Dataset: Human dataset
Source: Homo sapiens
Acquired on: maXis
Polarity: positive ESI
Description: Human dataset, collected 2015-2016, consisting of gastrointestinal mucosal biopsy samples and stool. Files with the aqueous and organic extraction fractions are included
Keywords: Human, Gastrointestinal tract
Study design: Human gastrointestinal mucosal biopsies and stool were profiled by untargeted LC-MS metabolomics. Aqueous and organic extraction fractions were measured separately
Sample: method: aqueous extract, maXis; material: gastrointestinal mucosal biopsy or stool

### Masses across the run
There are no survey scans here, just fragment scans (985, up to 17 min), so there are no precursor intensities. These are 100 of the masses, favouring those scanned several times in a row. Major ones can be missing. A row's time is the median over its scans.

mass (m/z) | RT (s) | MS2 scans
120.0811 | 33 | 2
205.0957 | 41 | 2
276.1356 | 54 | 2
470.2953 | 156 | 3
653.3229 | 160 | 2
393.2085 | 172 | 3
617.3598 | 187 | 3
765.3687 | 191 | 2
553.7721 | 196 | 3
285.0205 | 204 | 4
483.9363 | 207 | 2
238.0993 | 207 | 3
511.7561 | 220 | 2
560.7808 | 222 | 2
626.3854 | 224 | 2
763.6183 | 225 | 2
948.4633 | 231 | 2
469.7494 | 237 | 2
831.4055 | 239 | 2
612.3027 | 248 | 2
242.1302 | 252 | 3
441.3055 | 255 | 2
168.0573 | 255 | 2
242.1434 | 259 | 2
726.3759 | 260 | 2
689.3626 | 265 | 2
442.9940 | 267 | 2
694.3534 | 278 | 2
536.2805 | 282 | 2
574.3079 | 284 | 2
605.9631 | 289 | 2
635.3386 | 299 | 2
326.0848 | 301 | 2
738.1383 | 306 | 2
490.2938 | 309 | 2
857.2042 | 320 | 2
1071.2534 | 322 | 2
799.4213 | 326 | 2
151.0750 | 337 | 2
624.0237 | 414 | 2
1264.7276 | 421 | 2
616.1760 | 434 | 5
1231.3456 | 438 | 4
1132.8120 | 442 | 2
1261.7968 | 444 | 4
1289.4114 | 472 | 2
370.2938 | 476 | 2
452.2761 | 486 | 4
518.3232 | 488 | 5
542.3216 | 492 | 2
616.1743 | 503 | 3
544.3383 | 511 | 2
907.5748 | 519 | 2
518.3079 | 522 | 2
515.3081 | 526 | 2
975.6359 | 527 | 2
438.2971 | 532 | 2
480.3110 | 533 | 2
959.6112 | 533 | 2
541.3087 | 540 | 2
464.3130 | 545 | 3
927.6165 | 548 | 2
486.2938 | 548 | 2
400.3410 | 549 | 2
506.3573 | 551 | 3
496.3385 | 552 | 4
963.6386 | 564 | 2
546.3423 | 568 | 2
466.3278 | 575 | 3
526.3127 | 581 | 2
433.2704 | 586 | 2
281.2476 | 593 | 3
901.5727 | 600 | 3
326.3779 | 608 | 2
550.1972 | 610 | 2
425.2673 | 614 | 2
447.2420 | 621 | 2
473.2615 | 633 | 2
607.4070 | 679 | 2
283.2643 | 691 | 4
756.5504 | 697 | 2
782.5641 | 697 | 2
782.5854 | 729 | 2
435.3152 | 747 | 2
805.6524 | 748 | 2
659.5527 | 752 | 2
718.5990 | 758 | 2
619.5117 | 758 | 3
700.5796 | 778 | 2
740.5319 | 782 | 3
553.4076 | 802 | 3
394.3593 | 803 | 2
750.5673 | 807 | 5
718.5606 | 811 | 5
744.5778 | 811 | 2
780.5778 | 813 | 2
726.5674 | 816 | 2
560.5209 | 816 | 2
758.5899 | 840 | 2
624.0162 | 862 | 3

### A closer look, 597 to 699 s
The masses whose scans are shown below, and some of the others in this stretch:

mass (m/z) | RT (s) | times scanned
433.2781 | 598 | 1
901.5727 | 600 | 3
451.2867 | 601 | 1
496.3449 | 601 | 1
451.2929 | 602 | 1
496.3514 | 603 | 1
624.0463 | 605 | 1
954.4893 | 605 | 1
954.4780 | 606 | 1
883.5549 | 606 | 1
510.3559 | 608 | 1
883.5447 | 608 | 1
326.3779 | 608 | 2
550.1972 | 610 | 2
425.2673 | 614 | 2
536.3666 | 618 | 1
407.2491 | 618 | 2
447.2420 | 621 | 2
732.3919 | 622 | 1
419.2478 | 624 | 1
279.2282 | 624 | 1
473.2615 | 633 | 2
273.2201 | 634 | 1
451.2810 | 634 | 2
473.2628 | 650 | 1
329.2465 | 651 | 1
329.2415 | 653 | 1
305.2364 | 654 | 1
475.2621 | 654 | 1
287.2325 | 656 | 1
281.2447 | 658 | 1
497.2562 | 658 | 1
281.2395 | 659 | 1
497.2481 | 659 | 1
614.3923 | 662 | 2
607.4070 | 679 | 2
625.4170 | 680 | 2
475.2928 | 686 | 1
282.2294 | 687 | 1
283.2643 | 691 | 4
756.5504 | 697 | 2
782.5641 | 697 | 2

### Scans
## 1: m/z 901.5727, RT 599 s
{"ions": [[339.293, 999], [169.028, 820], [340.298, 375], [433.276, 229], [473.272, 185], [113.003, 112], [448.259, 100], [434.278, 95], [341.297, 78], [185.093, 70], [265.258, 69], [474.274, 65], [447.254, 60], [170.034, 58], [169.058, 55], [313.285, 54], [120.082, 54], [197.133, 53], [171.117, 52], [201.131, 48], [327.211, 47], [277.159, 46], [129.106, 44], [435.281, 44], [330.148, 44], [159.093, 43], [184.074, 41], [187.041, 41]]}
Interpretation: Low-mass fragments fit 171.117 C13H15+. No confident formula. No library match.

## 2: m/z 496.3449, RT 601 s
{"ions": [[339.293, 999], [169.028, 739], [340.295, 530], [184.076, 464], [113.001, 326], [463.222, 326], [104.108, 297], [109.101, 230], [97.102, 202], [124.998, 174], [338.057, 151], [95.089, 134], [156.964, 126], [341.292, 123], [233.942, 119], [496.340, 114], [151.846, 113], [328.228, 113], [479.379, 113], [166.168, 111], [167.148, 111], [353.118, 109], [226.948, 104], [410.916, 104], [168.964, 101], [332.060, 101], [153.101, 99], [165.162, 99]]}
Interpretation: Low-mass fragments fit 104.108 C5H14NO+, 97.102 C7H13+. Commonly read as 104.108 (choline), though other structures fit. No confident formula. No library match.

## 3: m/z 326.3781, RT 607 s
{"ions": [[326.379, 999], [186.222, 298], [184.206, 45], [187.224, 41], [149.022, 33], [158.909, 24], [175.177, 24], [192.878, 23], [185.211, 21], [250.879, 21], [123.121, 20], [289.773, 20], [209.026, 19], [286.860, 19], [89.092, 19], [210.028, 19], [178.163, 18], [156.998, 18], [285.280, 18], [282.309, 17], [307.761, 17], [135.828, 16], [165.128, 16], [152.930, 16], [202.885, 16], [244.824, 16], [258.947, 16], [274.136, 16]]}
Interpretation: [M]+ of C22H48N; a weak lead is Didecyl-dimethylammonium, CCCCCCCCCC[N+](C)(C)CCCCCCCCCC or something close to it. Likely class: Organonitrogen compounds.
Fragment ions: 326.379 precursor; 186.222 C12H28N+ loss of C10H20; 184.206 C12H26N+ loss of C10H22

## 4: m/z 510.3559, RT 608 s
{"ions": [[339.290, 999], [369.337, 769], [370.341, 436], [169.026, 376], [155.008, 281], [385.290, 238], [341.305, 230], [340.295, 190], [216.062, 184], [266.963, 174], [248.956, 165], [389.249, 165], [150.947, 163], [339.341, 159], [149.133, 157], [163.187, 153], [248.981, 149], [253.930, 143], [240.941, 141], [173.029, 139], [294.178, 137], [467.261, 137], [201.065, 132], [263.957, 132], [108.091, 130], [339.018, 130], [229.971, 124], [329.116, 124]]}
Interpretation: [M+H]+ of LPE 20:0, C25H52NO7P (rule-based lipid annotation).
Fragment ions: 369.337 C23H45O3+ loss of C2H8NO4P; 341.305 C21H41O3+ loss of C4H12NO4P; 339.290 C21H39O3+; 216.062 C5H15NO6P+; 169.026 C4H10O5P+; 149.133 C11H17+

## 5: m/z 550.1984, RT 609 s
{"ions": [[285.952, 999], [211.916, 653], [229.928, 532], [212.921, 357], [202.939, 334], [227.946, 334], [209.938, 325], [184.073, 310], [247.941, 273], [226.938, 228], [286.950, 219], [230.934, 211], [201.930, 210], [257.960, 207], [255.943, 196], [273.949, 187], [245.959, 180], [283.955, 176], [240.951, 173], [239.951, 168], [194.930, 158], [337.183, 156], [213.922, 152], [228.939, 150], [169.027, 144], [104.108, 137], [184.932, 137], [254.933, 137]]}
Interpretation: Low-mass fragments fit 104.108 C5H14NO+. No confident formula. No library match.

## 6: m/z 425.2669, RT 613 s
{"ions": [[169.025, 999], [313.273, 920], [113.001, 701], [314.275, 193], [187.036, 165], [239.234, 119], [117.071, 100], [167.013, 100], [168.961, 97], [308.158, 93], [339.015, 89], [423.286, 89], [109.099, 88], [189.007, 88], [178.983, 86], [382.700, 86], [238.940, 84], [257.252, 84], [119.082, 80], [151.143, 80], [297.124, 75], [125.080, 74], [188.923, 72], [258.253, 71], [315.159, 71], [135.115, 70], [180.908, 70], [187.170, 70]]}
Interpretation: [M+H]+ of C20H41O7P; a weak lead is CCCCCCCCCCCCCCCC(=O)OCC(O)COP(=O)(O)OC or something close to it. Likely class: Glycerophospholipids.
Fragment ions: 313.273 C19H37O3+ loss of CH5O4P; 187.170 C11H23O2+; 187.036 C4H12O6P+; 169.025 C4H10O5P+; 113.001 CH6O4P+

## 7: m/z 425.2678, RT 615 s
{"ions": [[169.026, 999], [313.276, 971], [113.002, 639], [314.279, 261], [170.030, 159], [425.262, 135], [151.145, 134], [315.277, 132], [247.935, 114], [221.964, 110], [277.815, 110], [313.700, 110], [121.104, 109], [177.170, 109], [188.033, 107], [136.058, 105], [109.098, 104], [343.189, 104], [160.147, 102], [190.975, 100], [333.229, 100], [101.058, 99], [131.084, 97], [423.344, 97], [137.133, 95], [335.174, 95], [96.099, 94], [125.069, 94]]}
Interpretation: Best ion formula, uncertain: C20H42O7P+.

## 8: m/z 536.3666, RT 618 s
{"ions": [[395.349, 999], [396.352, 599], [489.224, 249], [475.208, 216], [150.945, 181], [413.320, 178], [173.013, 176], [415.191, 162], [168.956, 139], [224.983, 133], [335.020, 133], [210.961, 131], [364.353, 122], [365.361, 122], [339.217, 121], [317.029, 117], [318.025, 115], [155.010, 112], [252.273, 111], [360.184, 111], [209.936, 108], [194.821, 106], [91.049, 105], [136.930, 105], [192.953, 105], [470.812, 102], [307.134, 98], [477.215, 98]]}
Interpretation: lysophosphatidylethanolamine; LPE 22:1; C27H54NO7P; [M+H]+. Double-bond position and branching are not determined.
Fragment ions: 413.320 C24H46O3P+ loss of C3H9NO4; 395.349 C25H47O3+ loss of C2H8NO4P; 155.010 C3H8O5P+

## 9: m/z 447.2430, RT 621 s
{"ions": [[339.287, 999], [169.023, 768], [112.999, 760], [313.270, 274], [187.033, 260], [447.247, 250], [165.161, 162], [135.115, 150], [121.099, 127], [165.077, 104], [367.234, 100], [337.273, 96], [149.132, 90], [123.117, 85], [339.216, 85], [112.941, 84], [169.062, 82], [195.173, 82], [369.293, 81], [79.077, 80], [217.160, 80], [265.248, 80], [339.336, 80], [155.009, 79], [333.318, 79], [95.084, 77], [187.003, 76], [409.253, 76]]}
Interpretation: Low-mass fragments fit 169.023 C6H5N2O4+, 149.132 C11H17+, 123.117 C9H15+. No confident formula. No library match.

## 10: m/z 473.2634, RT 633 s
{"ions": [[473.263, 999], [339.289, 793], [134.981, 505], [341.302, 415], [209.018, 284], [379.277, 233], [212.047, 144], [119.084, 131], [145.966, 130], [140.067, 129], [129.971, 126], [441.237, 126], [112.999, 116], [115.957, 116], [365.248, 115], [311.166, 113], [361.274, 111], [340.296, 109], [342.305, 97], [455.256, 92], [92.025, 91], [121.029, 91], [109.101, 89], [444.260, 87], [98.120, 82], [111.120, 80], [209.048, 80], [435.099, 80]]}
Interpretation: [M+Na]+ of C22H43O7P; a weak lead is CCCCCCCCC=CCCCCCCCC(=O)OCC(O)COP(=O)(O)OC or something close to it.
Structure candidates for C22H43O7P [M+Na]+, most likely first: CCCCCCCCC=CCCCCCCCC(=O)OCC(O)COP(=O)(O)OC 0.41; CCCCCCCCC=CCCCCCCCC(=O)OC(CO)COP(=O)(O)OC 0.04; other 0.55
Fragment ions: 473.263 precursor; 455.256 C22H41NaO6P+ loss of H2O; 441.237 C21H39NaO6P+ loss of CH4O; 365.248 C18H38O5P+ loss of C4H5NaO2; 341.302 C21H41O3+ loss of CH2NaO4P; 209.018 C4H11NaO6P+; 134.981 CH5NaO4P+; 121.029 C7H5O2+; 109.101 C8H13+

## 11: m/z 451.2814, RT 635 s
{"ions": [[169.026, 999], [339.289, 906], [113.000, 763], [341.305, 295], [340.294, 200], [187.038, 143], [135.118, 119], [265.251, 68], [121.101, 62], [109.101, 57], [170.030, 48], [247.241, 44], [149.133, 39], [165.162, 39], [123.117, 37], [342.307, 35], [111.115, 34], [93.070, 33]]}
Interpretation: Comes out with scan 10, and the two masses fit one molecule, C22H43O7P, as [M+Na]+ there and [M+H]+ here. [M+H]+ of C22H43O7P; a weak lead is CCCCCCCCC=CCCCCCCCC(=O)OCC(O)COP(=O)(O)OC or something close to it. Likely class: Glycerophospholipids.
Fragment ions: 341.305 C21H41O3+ loss of CH3O4P; 339.289 C21H39O3+ loss of CH5O4P; 265.251 C18H33O+ loss of C4H11O6P; 247.241 C18H31+; 169.026 C4H10O5P+; 135.118 C10H15+; 121.101 C9H13+; 113.000 CH6O4P+; 109.101 C8H13+

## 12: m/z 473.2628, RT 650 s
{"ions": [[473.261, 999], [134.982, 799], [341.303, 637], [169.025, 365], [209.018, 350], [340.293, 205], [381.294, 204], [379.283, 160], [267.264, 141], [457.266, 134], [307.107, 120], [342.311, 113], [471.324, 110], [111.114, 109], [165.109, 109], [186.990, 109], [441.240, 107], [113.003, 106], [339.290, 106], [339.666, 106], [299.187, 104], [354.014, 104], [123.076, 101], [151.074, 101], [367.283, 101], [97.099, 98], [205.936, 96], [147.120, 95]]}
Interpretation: Best ion formula, uncertain: C22H43NaO7P+.
Structure candidates for C22H43O7P [M+Na]+, most likely first: CCCCCCCCC=CCCCCCCCC(=O)OC(CO)COP(=O)(O)OC 0.23; CCCCCCCCC=CCCCCCCCC(=O)OCC(O)COP(=O)(O)OC 0.17; (2-methoxy-3-phosphonooxypropyl) (Z)-octadec-9-enoate, CCCCCCCCC=CCCCCCCCC(=O)OCC(COP(=O)(O)O)OC 0.10; other 0.50
Fragment ions: 473.261 precursor; 441.240 C21H39NaO6P+ loss of CH4O; 381.294 C21H42NaO4+ loss of CHO3P; 379.283 C21H40NaO4+ loss of CH3O3P; 341.303 C21H41O3+ loss of CH2NaO4P; 339.290 C21H39O3+ loss of CH4NaO4P; 209.018 C4H11NaO6P+; 134.982 CH5NaO4P+

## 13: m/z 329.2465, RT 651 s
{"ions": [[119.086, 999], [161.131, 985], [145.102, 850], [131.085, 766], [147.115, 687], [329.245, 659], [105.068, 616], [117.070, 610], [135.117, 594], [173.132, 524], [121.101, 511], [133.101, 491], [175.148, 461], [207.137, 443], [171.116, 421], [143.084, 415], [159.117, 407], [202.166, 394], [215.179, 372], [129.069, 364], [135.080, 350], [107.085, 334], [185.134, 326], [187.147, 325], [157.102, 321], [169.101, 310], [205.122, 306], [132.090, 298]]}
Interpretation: Ion formula C22H33O2+; adduct and structure open. Likely class: Fatty Acyls.
Fragment ions: 329.245 precursor; 215.179 C16H23+ loss of C6H10O2; 207.137 C13H19O2+ loss of C9H14; 205.122 C13H17O2+ loss of C9H16; 187.147 C14H19+ loss of C8H14O2; 175.148 C13H19+ loss of C9H14O2; 173.132 C13H17+ loss of C9H16O2; 171.116 C13H15+ loss of C9H18O2; 169.101 C13H13+ loss of C9H20O2; 159.117 C12H15+ loss of C10H18O2; 157.102 C12H13+ loss of C10H20O2; 145.102 C11H13+ loss of C11H20O2; 135.117 C10H15+ loss of C12H18O2; 135.080 C9H11O+ loss of C13H22O; 133.101 C10H13+ loss of C12H20O2; 131.085 C10H11+ loss of C12H22O2; 129.069 C10H9+; 121.101 C9H13+; 119.086 C9H11+; 117.070 C9H9+; 107.085 C8H11+; 105.068 C8H9+

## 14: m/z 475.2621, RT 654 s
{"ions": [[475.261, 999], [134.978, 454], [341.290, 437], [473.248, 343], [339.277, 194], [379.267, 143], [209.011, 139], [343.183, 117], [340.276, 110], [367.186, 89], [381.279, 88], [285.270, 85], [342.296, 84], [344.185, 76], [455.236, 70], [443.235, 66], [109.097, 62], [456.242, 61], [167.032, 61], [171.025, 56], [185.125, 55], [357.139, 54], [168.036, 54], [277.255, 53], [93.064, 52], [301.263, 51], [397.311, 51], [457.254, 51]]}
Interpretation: Mass differences fit H2O to 457.254, CH4O to 443.235. No confident formula. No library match.

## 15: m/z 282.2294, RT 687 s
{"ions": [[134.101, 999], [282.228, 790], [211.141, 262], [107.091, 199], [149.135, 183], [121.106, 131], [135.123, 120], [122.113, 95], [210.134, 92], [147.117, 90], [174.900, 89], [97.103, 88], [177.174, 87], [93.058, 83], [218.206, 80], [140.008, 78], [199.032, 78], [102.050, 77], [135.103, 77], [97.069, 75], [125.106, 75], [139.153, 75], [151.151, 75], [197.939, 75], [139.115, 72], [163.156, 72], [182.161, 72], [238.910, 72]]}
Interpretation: Low-mass fragments fit 163.156 C6H19N4O+. No confident formula. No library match.

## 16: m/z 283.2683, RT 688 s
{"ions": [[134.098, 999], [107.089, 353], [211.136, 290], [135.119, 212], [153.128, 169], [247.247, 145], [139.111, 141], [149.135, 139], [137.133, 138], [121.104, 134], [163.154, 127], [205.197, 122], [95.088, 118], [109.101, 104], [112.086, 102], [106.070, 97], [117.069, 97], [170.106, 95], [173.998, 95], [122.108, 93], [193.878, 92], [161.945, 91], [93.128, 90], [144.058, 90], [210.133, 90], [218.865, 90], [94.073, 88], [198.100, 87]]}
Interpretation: Mass differences fit 2 H2O to 247.247. No confident formula. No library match.

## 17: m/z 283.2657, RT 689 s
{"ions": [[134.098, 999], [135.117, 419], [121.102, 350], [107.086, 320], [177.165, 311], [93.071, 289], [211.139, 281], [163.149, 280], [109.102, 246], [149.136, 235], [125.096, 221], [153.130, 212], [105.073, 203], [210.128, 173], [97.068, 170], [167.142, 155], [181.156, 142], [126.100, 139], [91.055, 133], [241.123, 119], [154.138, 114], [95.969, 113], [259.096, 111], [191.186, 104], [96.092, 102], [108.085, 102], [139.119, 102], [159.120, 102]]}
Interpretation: Low-mass fragments fit 109.102 C8H13+. No confident formula. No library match.

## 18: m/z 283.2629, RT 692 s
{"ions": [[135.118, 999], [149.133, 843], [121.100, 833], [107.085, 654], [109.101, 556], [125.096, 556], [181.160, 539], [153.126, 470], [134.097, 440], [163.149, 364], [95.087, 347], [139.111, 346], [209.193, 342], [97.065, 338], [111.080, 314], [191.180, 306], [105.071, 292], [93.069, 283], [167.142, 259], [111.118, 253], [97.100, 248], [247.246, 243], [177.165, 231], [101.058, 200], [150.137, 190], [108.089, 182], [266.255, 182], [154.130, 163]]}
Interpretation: Ion C18H35O2+, likely [M+H]+ of C18H34O2; structure open.

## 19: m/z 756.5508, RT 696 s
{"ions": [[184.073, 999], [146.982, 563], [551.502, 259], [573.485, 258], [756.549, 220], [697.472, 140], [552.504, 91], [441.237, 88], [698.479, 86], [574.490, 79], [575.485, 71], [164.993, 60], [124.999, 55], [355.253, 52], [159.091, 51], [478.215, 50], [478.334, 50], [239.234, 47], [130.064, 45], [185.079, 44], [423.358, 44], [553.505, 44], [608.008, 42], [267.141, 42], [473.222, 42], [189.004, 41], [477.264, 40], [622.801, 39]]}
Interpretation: Likely the lipid PC 34:3 (C42H78NO8P, [M+H]+).
Fragment ions: 756.549 precursor; 698.479 C38H69NO8P+ loss of C4H10; 573.485 C37H65O4+ loss of C5H14NO4P; 551.502 C35H67O4+; 477.264 C23H42O8P+; 441.237 C23H38O6P+; 423.358 C23H52O4P+; 239.234 C16H31O+; 184.073 C5H15NO4P+; 130.064 C9H8N+; 124.999 C2H6O4P+

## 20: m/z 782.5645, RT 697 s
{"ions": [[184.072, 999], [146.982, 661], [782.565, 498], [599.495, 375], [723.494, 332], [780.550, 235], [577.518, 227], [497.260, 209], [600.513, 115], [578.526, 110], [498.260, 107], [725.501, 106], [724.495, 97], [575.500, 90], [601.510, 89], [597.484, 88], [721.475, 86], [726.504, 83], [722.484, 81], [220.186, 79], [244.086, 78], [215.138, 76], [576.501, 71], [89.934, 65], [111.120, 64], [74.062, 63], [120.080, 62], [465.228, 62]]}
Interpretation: Best ion formula, uncertain: C42H82NNaO8P+. Likely class: Glycerophospholipids.
Fragment ions: 782.565 precursor; 726.504 C38H74NNaO8P+ loss of C4H8; 723.494 C39H73NaO8P+ loss of C3H9N; 498.260 C23H42NNaO7P+; 497.260 C24H43NaO7P+; 146.982 C2H5NaO4P+

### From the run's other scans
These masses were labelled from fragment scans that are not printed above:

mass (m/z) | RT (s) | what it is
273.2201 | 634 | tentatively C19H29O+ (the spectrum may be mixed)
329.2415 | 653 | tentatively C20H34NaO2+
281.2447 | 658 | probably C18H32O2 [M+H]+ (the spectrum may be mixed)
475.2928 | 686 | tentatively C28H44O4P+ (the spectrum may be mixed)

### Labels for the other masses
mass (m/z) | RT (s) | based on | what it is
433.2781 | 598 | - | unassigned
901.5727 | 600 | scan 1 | unassigned
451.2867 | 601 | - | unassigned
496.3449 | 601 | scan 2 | unassigned
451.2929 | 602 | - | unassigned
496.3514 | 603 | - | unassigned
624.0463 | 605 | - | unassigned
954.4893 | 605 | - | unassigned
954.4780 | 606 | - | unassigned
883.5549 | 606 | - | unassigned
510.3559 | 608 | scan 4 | LPE 20:0, C25H52NO7P [M+H]+
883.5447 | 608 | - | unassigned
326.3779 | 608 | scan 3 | tentatively Didecyl-dimethylammonium or an isomer, C22H48N [M]+, usually a lab contaminant
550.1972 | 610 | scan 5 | unassigned
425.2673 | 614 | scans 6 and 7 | tentatively CCCCCCCCCCCCCCCC(=O)OCC(O)COP(=O)(O)OC or an isomer, C20H41O7P [M+H]+
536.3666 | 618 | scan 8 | LPE 22:1, C27H54NO7P [M+H]+
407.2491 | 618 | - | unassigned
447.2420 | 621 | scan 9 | unassigned
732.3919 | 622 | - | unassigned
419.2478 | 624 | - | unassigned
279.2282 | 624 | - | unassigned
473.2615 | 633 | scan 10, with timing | probably [M+Na]+ of the molecule that gives 451.2810 (tentatively CCCCCCCCC=CCCCCCCCC(=O)OCC(O)COP(=O)(O)OC or an isomer)
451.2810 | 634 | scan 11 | tentatively CCCCCCCCC=CCCCCCCCC(=O)OCC(O)COP(=O)(O)OC or an isomer, C22H43O7P [M+H]+
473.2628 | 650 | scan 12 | tentatively C22H43NaO7P+
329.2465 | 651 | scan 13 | C22H33O2+
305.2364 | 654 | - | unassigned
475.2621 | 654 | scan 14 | unassigned
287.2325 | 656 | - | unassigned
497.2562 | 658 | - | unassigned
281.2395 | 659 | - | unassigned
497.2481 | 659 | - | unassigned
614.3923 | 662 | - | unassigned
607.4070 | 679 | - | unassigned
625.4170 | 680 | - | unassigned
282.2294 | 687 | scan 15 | unassigned
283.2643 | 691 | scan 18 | probably C18H34O2 [M+H]+
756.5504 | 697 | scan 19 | likely PC 34:3, C42H78NO8P [M+H]+
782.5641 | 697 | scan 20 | tentatively C42H82NNaO8P+

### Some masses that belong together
- At 634 s, 2 masses probably come from one molecule, tentatively CCCCCCCCC=CCCCCCCCC(=O)OCC(O)COP(=O)(O)OC or an isomer (C22H43O7P): 451.2810 [M+H]+ and 473.2615 [M+Na]+.